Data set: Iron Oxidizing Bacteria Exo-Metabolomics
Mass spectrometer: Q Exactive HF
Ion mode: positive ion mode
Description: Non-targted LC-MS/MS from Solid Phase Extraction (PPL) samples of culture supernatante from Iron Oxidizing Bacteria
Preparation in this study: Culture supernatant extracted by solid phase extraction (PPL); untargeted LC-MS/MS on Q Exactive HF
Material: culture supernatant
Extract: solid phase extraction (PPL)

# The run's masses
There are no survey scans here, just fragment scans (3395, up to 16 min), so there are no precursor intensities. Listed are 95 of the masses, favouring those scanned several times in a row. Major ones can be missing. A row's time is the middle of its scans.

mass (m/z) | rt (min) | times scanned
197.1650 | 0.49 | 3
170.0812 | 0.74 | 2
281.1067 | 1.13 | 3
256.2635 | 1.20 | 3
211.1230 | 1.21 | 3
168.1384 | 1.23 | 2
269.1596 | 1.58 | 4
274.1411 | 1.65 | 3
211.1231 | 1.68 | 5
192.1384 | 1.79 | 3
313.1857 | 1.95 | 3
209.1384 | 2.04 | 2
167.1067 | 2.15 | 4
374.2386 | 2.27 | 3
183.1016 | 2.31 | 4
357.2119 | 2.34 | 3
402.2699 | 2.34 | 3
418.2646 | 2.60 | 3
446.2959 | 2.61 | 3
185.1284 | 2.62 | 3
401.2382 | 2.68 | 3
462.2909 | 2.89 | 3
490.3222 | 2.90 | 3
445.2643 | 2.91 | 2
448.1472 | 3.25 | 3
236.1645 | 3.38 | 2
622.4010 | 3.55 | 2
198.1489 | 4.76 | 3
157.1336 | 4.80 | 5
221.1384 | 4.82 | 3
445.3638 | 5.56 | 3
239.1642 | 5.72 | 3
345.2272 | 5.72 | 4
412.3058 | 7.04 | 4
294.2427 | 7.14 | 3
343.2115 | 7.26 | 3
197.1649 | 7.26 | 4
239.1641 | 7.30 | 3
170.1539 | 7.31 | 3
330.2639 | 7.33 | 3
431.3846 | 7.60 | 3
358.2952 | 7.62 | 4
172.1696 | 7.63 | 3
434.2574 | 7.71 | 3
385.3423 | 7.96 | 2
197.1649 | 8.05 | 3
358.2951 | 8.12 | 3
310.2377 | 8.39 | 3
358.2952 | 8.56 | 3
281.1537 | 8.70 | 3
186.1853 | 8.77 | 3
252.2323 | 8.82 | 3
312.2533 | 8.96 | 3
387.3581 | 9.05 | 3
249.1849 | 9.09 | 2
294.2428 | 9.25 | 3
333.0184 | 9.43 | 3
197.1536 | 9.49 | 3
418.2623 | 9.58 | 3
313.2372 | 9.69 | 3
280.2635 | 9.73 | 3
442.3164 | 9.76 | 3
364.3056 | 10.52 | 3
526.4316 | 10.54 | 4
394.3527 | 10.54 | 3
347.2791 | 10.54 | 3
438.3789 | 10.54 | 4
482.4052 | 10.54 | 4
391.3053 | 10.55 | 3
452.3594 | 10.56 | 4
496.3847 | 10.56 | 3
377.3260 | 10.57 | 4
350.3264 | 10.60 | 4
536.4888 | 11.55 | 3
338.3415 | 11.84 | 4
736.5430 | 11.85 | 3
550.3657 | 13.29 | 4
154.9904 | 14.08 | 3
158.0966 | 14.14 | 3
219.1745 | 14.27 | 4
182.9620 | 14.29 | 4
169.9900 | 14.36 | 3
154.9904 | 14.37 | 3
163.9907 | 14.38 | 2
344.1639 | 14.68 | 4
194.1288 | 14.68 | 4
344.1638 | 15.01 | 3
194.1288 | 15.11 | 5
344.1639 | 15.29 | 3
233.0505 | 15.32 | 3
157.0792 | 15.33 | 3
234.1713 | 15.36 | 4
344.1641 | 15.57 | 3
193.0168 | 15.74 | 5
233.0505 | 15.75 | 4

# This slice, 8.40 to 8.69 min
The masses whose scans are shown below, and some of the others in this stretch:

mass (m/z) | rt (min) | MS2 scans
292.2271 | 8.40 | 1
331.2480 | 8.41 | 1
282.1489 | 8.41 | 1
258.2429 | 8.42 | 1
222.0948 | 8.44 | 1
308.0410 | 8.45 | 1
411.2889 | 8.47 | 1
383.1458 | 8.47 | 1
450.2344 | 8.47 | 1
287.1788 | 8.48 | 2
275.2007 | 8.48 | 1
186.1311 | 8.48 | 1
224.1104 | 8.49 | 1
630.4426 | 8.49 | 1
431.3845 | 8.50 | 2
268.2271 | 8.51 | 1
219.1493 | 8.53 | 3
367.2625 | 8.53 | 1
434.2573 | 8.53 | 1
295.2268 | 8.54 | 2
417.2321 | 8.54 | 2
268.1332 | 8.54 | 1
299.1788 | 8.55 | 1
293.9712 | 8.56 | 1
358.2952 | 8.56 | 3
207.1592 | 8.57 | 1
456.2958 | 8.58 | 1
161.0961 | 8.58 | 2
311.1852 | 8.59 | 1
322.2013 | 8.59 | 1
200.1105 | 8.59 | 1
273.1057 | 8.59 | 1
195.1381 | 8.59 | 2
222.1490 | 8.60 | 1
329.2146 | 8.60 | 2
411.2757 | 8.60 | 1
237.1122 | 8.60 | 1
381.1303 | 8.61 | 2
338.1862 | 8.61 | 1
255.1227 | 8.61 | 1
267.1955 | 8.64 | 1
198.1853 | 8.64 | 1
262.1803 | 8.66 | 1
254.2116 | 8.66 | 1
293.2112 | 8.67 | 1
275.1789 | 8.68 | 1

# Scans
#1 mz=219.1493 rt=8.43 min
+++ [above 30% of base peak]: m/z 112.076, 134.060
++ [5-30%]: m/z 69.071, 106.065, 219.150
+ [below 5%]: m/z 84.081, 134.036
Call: Ion C13H19N2O+, likely [M+H]+ of C13H18N2O; structure open.
Possible structures for C13H18N2O [M+H]+ (probability):
- 16% N-methyl-N-phenylpiperidine-1-carboxamide, CN(C(=O)N1CCCCC1)c1ccccc1
- 84% none of these
Peaks:
- 69.071 C5H9+
- 106.065 C7H8N+
- 112.076 C6H10NO+
- 134.060 C8H8NO+ (C5H11N lost)
- 219.150 C13H19N2O+ precursor

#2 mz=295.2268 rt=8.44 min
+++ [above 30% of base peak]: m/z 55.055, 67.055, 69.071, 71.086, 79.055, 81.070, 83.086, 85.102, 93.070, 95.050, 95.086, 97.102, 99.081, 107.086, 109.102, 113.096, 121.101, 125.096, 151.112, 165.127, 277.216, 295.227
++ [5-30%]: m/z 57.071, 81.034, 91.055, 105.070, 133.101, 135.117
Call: Ion formula C18H31O3+; adduct and structure open.
Peaks:
- 55.055 C4H7+
- 57.071 C4H9+
- 67.055 C5H7+
- 69.071 C5H9+
- 71.086 C5H11+
- 79.055 C6H7+
- 81.034 C5H5O+
- 81.070 C6H9+
- 83.086 C6H11+
- 85.102 C6H13+
- 91.055 C7H7+
- 93.070 C7H9+
- 95.050 C6H7O+
- 95.086 C7H11+
- 97.102 C7H13+
- 99.081 C6H11O+
- 105.070 C8H9+
- 107.086 C8H11+
- 109.102 C8H13+
- 113.096 C7H13O+
- 121.101 C9H13+
- 125.096 C8H13O+
- 133.101 C10H13+
- 135.117 C10H15+
- 151.112 C10H15O+
- 165.127 C11H17O+
- 277.216 C18H29O2+ (H2O lost)
- 295.227 C18H31O3+ precursor

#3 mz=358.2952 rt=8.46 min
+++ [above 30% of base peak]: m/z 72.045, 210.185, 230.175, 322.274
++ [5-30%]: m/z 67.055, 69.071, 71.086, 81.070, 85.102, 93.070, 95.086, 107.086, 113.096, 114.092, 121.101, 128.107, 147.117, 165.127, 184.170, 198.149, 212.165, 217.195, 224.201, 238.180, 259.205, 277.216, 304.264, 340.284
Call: Ion formula C20H40NO4+; adduct and structure open.
Peaks:
- 67.055 C5H7+
- 69.071 C5H9+
- 71.086 C5H11+
- 72.045 C3H6NO+
- 81.070 C6H9+
- 85.102 C6H13+
- 93.070 C7H9+
- 95.086 C7H11+
- 107.086 C8H11+
- 113.096 C7H13O+
- 114.092 C6H12NO+
- 121.101 C9H13+
- 128.107 C7H14NO+
- 147.117 C11H15+
- 165.127 C11H17O+
- 184.170 C11H22NO+
- 198.149 C11H20NO2+
- 210.185 C13H24NO+
- 212.165 C12H22NO2+
- 224.201 C14H26NO+
- 230.175 C12H24NO3+
- 277.216 C18H29O2+
- 304.264 C20H34NO+ (3 H2O lost)
- 322.274 C20H36NO2+ (2 H2O lost)

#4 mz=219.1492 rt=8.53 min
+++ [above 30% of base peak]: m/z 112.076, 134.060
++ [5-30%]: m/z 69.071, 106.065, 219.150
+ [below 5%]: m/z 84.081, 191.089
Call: Ion C13H19N2O+, likely [M+H]+ of C13H18N2O; structure open.
Possible structures for C13H18N2O [M+H]+ (probability):
- 16% N-methyl-N-phenylpiperidine-1-carboxamide, CN(C(=O)N1CCCCC1)c1ccccc1
- 84% none of these
Peaks:
- 69.071 C5H9+
- 106.065 C7H8N+
- 112.076 C6H10NO+
- 134.060 C8H8NO+ (C5H11N lost)
- 219.150 C13H19N2O+ precursor

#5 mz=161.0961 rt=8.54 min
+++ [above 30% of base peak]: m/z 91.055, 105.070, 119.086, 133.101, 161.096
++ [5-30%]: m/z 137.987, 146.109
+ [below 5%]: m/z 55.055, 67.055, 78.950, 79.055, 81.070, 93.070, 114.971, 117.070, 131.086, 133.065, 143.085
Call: Ion formula C11H13O+; adduct and structure open.
Peaks:
- 91.055 C7H7+ (C4H6O lost)
- 105.070 C8H9+ (C3H4O lost)
- 119.086 C9H11+ (C2H2O lost)
- 133.101 C10H13+ (CO lost)
- 161.096 C11H13O+ precursor

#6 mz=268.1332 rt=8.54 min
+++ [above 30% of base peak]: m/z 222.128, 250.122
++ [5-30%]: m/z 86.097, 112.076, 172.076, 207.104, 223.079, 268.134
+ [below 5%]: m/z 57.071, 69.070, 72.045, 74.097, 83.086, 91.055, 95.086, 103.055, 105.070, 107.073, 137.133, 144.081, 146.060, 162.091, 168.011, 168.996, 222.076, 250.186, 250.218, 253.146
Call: Ion C17H18NO2+, likely [M+H]+ of C17H17NO2; structure open. Class: Benzene and substituted derivatives.
Peaks:
- 86.097 C5H12N+
- 112.076 C6H10NO+
- 162.091 C10H12NO+
- 172.076 C11H10NO+ (C6H8O lost)
- 207.104 C15H13N+•
- 222.128 C16H16N+ (CH2O2 lost)
- 250.122 C17H16NO+ (H2O lost)
- 268.134 C17H18NO2+ precursor

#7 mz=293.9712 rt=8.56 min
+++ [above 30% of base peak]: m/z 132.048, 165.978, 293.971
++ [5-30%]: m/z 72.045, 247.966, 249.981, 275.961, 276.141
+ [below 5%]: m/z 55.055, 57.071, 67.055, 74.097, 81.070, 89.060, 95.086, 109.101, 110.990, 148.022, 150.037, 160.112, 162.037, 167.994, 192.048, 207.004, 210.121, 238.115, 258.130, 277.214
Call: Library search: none. No confident formula. Losses from the precursor: CH2O2 to 247.966. By mass alone: 72.045 C3H6NO+.

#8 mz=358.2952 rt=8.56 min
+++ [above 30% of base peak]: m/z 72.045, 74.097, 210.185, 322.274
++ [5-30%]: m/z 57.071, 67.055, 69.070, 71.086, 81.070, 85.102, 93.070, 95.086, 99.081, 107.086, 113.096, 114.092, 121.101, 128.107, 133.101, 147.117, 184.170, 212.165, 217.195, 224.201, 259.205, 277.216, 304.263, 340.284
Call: Ion formula C20H40NO4+; adduct and structure open.
Peaks:
- 57.071 C4H9+
- 67.055 C5H7+
- 69.070 C5H9+
- 71.086 C5H11+
- 72.045 C3H6NO+
- 74.097 C4H12N+
- 81.070 C6H9+
- 85.102 C6H13+
- 93.070 C7H9+
- 95.086 C7H11+
- 99.081 C6H11O+
- 107.086 C8H11+
- 113.096 C7H13O+
- 114.092 C6H12NO+
- 121.101 C9H13+
- 128.107 C7H14NO+
- 133.101 C10H13+
- 147.117 C11H15+
- 184.170 C11H22NO+
- 210.185 C13H24NO+
- 212.165 C12H22NO2+
- 224.201 C14H26NO+
- 277.216 C18H29O2+
- 322.274 C20H36NO2+ (2 H2O lost)

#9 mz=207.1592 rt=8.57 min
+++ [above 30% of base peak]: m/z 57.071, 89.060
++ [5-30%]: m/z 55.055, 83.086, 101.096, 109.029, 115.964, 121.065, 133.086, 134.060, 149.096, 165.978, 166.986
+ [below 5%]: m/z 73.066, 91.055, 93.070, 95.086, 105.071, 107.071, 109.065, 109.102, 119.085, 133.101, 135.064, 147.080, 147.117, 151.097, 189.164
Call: Likely Triethylene glycol monobutyl ether, CCCCOCCOCCOCCO or a close isomer (C10H22O4, [M+H]+). Class: Organooxygen compounds.
Possible structures for C10H22O4 [M+H]+ (probability):
- 43% Triethylene glycol monobutyl ether, CCCCOCCOCCOCCO
- 57% none of these
Peaks:
- 55.055 C4H7+
- 57.071 C4H9+
- 83.086 C6H11+
- 89.060 C4H9O2+
- 101.096 C6H13O+
- 107.071 C4H11O3+
- 133.086 C6H13O3+ (C4H10O lost)
- 151.097 C6H15O4+ (C4H8 lost)

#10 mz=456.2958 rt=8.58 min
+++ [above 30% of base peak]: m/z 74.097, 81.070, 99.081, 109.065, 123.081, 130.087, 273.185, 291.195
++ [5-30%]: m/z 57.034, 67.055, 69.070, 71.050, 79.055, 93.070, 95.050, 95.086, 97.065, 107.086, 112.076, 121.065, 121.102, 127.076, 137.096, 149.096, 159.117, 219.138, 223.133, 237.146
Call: Tentative composition C24H42NO7+.
Peaks:
- 57.034 C3H5O+
- 67.055 C5H7+
- 69.070 C5H9+
- 71.050 C4H7O+
- 74.097 C4H12N+
- 79.055 C6H7+
- 81.070 C6H9+
- 93.070 C7H9+
- 95.050 C6H7O+
- 95.086 C7H11+
- 97.065 C6H9O+
- 99.081 C6H11O+
- 107.086 C8H11+
- 109.065 C7H9O+
- 112.076 C6H10NO+
- 121.065 C8H9O+
- 121.102 C9H13+
- 123.081 C8H11O+
- 127.076 C7H11O2+
- 130.087 C6H12NO2+
- 137.096 C9H13O+
- 149.096 C10H13O+
- 159.117 C12H15+
- 219.138 C14H19O2+
- 223.133 C13H19O3+
- 291.195 C18H27O3+

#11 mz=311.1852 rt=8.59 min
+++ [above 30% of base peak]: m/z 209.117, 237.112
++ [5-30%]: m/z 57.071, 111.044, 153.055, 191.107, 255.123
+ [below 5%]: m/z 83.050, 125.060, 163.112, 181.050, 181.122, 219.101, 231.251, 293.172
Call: Ion C17H27O5+, likely [M+H]+ of C17H26O5; structure open.
Peaks:
- 57.071 C4H9+
- 111.044 C6H7O2+
- 153.055 C8H9O3+
- 181.050 C9H9O4+
- 191.107 C12H15O2+
- 209.117 C12H17O3+
- 237.112 C13H17O4+ (C4H10O lost)
- 255.123 C13H19O5+ (C4H8 lost)

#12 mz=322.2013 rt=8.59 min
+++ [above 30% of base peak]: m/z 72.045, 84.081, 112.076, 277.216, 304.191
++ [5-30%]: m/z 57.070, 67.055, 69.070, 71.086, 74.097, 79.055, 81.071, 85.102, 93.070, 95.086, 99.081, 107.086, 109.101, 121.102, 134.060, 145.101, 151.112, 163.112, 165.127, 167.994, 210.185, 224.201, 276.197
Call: Ion formula C18H28NO4+; adduct and structure open.
Peaks:
- 57.070 C4H9+
- 67.055 C5H7+
- 69.070 C5H9+
- 71.086 C5H11+
- 72.045 C3H6NO+
- 74.097 C4H12N+
- 79.055 C6H7+
- 81.071 C6H9+
- 84.081 C5H10N+
- 85.102 C6H13+
- 93.070 C7H9+
- 95.086 C7H11+
- 99.081 C6H11O+
- 107.086 C8H11+
- 109.101 C8H13+
- 112.076 C6H10NO+
- 121.102 C9H13+
- 134.060 C8H8NO+
- 145.101 C11H13+
- 151.112 C10H15O+
- 163.112 C11H15O+
- 165.127 C11H17O+
- 210.185 C13H24NO+
- 224.201 C14H26NO+ (C4H2O3 lost)
- 276.197 C17H26NO2+ (CH2O2 lost)
- 304.191 C18H26NO3+ (H2O lost)

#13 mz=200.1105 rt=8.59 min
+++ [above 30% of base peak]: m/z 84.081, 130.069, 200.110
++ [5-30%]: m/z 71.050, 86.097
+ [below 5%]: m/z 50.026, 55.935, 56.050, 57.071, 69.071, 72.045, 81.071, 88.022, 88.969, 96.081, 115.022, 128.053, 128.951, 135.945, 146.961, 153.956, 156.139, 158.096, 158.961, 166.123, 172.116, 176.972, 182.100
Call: Ion formula C10H18NOS+; adduct and structure open.
Peaks:
- 71.050 C4H7O+
- 84.081 C5H10N+
- 86.097 C5H12N+
- 130.069 C6H12NS+ (C4H6O lost)
- 156.139 C9H18NO+ (CS lost)
- 200.110 C10H18NOS+ precursor

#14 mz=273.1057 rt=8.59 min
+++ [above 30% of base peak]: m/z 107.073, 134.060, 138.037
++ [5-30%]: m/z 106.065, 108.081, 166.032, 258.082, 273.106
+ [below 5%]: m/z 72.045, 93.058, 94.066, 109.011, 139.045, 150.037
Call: Ion C15H17N2OS+, likely [M+H]+ of C15H16N2OS; structure open.
Peaks:
- 106.065 C7H8N+
- 107.073 C7H9N+•
- 108.081 C7H10N+
- 134.060 C8H8NO+
- 138.037 C7H8NS+
- 166.032 C8H8NOS+
- 273.106 C15H17N2OS+ precursor

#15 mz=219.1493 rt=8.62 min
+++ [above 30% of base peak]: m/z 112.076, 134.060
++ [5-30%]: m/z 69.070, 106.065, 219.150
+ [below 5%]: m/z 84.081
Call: Ion C13H19N2O+, likely [M+H]+ of C13H18N2O; structure open.
Possible structures for C13H18N2O [M+H]+ (probability):
- 16% N-methyl-N-phenylpiperidine-1-carboxamide, CN(C(=O)N1CCCCC1)c1ccccc1
- 84% none of these
Peaks:
- 69.070 C5H9+
- 106.065 C7H8N+
- 112.076 C6H10NO+
- 134.060 C8H8NO+ (C5H11N lost)
- 219.150 C13H19N2O+ precursor

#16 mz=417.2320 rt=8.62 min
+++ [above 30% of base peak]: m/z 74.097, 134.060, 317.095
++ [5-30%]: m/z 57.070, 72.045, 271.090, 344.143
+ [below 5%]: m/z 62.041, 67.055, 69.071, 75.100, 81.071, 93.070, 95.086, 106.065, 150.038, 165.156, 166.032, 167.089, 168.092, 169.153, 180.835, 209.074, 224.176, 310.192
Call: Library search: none. No confident formula. By mass alone: 134.060 C8H8NO+, 74.097 C4H12N+, 72.045 C3H6NO+, 57.070 C4H9+.

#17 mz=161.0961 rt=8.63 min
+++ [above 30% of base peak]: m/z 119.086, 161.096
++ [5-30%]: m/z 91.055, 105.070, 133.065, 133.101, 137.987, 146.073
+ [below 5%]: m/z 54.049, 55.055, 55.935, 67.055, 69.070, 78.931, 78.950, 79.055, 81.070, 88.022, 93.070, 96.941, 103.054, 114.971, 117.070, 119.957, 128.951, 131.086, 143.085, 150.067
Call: Ion formula C11H13O+; adduct and structure open.
Peaks:
- 91.055 C7H7+ (C4H6O lost)
- 93.070 C7H9+ (C4H4O lost)
- 105.070 C8H9+ (C3H4O lost)
- 119.086 C9H11+ (C2H2O lost)
- 131.086 C10H11+ (CH2O lost)
- 133.065 C9H9O+ (C2H4 lost)
- 133.101 C10H13+ (CO lost)
- 143.085 C11H11+ (H2O lost)
- 146.073 C10H10O+•
- 161.096 C11H13O+ precursor

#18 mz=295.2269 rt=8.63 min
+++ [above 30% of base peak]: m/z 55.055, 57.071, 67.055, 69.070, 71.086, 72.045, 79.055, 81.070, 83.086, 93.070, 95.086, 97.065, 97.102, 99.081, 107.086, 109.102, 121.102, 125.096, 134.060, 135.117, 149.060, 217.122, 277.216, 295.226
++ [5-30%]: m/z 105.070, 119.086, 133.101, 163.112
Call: Ion formula C18H31O3+; adduct and structure open.
Peaks:
- 55.055 C4H7+
- 57.071 C4H9+
- 67.055 C5H7+
- 69.070 C5H9+
- 71.086 C5H11+
- 79.055 C6H7+
- 81.070 C6H9+
- 83.086 C6H11+
- 93.070 C7H9+
- 95.086 C7H11+
- 97.065 C6H9O+
- 97.102 C7H13+
- 99.081 C6H11O+
- 105.070 C8H9+
- 107.086 C8H11+
- 109.102 C8H13+
- 119.086 C9H11+
- 121.102 C9H13+
- 125.096 C8H13O+
- 133.101 C10H13+
- 135.117 C10H15+
- 149.060 C9H9O2+
- 163.112 C11H15O+
- 295.226 C18H31O3+ precursor

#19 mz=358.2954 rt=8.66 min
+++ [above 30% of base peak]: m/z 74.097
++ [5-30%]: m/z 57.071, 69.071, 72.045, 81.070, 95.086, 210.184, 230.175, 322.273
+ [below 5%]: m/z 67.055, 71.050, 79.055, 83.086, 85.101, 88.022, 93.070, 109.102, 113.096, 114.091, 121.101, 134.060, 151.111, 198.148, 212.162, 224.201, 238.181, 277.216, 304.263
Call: Ion formula C20H40NO4+; adduct and structure open.
Peaks:
- 57.071 C4H9+
- 69.071 C5H9+
- 72.045 C3H6NO+
- 74.097 C4H12N+
- 79.055 C6H7+
- 81.070 C6H9+
- 93.070 C7H9+
- 95.086 C7H11+
- 114.091 C6H12NO+
- 134.060 C8H8NO+
- 230.175 C12H24NO3+
- 277.216 C18H29O2+

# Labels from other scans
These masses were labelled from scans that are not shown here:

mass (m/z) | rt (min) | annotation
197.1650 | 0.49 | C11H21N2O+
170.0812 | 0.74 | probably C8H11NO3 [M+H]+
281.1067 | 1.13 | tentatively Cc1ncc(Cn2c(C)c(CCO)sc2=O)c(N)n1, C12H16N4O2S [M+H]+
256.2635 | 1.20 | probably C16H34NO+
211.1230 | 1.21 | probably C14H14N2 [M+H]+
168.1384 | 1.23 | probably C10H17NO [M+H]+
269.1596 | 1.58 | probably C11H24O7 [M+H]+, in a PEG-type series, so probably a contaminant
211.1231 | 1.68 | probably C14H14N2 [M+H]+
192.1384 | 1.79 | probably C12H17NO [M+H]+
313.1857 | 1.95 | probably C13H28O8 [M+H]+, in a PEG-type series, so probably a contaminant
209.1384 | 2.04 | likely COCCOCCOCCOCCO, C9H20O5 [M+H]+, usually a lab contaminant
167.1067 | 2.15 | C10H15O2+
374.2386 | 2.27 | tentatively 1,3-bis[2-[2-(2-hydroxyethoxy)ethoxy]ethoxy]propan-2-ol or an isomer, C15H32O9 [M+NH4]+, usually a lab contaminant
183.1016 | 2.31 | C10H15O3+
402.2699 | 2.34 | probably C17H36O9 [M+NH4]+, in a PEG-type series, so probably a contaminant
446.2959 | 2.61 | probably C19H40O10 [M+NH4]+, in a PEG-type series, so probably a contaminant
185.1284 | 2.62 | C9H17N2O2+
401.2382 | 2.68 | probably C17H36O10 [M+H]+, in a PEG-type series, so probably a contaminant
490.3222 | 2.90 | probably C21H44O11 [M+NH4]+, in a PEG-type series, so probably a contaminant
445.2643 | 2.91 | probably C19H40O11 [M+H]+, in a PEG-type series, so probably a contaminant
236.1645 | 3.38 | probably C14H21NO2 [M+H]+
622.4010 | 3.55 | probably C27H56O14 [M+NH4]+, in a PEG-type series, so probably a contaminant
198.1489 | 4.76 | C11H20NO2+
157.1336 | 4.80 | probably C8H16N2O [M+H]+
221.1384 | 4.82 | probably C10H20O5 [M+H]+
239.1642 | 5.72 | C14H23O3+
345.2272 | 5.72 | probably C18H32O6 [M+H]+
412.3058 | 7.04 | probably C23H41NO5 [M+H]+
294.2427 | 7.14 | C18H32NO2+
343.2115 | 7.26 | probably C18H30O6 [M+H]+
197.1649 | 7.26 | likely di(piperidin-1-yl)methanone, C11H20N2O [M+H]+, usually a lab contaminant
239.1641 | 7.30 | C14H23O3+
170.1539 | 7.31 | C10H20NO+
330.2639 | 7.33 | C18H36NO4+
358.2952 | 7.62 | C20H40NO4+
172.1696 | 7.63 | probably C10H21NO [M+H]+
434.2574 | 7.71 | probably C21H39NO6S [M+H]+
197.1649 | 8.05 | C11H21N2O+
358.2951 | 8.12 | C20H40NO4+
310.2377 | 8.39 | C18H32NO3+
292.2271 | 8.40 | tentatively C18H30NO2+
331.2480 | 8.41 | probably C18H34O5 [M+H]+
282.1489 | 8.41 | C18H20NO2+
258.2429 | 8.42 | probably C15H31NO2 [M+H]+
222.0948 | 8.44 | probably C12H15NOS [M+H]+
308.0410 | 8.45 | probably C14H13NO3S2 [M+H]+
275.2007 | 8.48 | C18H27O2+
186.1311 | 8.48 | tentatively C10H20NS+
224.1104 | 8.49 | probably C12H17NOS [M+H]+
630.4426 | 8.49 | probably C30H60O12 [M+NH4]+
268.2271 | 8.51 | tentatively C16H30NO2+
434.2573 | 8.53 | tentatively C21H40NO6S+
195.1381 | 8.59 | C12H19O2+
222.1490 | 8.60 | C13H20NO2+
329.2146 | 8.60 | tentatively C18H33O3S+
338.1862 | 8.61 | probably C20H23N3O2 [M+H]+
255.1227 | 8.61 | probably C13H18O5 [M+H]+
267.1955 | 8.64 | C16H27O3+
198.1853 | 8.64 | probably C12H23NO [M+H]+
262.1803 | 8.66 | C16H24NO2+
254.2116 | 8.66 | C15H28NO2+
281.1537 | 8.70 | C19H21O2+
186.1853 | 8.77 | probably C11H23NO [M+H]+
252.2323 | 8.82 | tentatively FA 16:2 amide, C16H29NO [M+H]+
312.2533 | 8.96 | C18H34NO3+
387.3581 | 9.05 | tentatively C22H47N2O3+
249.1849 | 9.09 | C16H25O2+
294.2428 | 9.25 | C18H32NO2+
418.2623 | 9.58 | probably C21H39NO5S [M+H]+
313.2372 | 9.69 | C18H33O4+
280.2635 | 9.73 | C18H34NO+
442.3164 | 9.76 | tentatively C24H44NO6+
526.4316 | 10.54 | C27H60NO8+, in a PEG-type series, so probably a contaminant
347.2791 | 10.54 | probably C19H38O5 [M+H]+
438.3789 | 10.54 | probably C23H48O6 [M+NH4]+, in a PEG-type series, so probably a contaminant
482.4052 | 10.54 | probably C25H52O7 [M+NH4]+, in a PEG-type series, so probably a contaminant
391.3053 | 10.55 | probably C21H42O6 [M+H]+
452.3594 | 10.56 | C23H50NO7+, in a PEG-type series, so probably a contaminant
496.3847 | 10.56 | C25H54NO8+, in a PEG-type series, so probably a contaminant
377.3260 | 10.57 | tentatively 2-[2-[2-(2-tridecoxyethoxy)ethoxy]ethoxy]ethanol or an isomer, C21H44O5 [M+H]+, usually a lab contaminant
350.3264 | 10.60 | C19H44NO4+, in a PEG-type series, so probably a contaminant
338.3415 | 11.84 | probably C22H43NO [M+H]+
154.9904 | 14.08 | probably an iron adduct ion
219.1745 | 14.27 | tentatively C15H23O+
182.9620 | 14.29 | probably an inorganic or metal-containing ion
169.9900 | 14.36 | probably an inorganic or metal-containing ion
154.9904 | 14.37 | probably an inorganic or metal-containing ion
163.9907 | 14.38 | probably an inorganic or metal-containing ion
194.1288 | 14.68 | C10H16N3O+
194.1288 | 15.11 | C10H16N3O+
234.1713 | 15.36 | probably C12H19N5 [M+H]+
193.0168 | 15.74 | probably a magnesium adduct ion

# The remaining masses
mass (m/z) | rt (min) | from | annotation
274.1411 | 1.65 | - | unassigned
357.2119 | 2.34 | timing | probably [M+H]+ of the molecule that gives 374.2386 (C15H32O9), usually a lab contaminant
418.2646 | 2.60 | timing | probably [M+NH4]+ of the molecule that gives 401.2382 (C17H36O10), in a PEG-type series, so probably a contaminant
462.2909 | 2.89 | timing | probably [M+NH4]+ of the molecule that gives 445.2643 (C19H40O11), in a PEG-type series, so probably a contaminant
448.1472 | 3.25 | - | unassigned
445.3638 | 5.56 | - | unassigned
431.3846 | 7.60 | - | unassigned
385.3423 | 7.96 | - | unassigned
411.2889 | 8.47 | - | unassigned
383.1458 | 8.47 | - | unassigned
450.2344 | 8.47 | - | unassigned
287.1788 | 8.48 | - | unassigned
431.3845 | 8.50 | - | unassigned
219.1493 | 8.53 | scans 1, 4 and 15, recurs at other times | probably C13H18N2O [M+H]+ (perhaps background, or a peak's tail)
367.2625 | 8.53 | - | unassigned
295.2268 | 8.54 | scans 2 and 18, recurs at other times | C18H31O3+ (perhaps background, or a peak's tail)
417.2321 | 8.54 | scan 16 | unassigned
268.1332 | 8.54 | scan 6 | probably C17H17NO2 [M+H]+
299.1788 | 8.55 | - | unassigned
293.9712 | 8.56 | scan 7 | unassigned
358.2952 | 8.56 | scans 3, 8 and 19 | C20H40NO4+
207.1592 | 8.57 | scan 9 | likely Triethylene glycol monobutyl ether or an isomer, C10H22O4 [M+H]+, usually a lab contaminant
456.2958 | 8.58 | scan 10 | tentatively C24H42NO7+
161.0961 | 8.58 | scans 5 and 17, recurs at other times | C11H13O+ (perhaps background, or a peak's tail)
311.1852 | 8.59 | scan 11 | probably C17H26O5 [M+H]+
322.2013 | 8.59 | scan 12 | C18H28NO4+
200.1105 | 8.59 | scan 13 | C10H18NOS+
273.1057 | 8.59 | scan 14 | probably C15H16N2OS [M+H]+
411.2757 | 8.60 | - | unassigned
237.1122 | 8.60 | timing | probably [M+H-H2O]+ of the molecule that gives 255.1227 (C13H18O5)
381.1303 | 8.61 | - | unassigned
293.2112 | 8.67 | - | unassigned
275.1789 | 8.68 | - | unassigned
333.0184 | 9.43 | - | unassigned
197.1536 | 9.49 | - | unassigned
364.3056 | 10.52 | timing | probably [M+NH4]+ of the molecule that gives 347.2791 (C19H38O5)
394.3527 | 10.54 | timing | probably [M+NH4]+ of the molecule that gives 377.3260 (C21H44O5), usually a lab contaminant
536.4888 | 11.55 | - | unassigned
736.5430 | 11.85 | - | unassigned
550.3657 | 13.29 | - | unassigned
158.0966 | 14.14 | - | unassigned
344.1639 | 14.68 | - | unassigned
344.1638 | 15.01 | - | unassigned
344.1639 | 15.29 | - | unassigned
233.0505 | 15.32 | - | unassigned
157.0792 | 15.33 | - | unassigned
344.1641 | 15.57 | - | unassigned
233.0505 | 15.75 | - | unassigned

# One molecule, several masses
- At 2.27 min, 2 masses probably come from one molecule, tentatively 1,3-bis[2-[2-(2-hydroxyethoxy)ethoxy]ethoxy]propan-2-ol or an isomer (C15H32O9), usually a lab contaminant: 374.2386 [M+NH4]+ and 357.2119 [M+H]+.
- At 2.68 min, 2 masses probably come from one molecule, C17H36O10, in a PEG-type series, so probably a contaminant: 401.2382 [M+H]+ and 418.2646 [M+NH4]+.
- At 2.91 min, 2 masses probably come from one molecule, C19H40O11, in a PEG-type series, so probably a contaminant: 445.2643 [M+H]+ and 462.2909 [M+NH4]+.
- At 8.61 min, 2 masses probably come from one molecule, C13H18O5: 255.1227 [M+H]+ and 237.1122 [M+H-H2O]+.
- At 10.54 min, 2 masses probably come from one molecule, C19H38O5: 347.2791 [M+H]+ and 364.3056 [M+NH4]+.
- At 10.57 min, 2 masses probably come from one molecule, tentatively 2-[2-[2-(2-tridecoxyethoxy)ethoxy]ethoxy]ethanol or an isomer (C21H44O5), usually a lab contaminant: 377.3260 [M+H]+ and 394.3527 [M+NH4]+.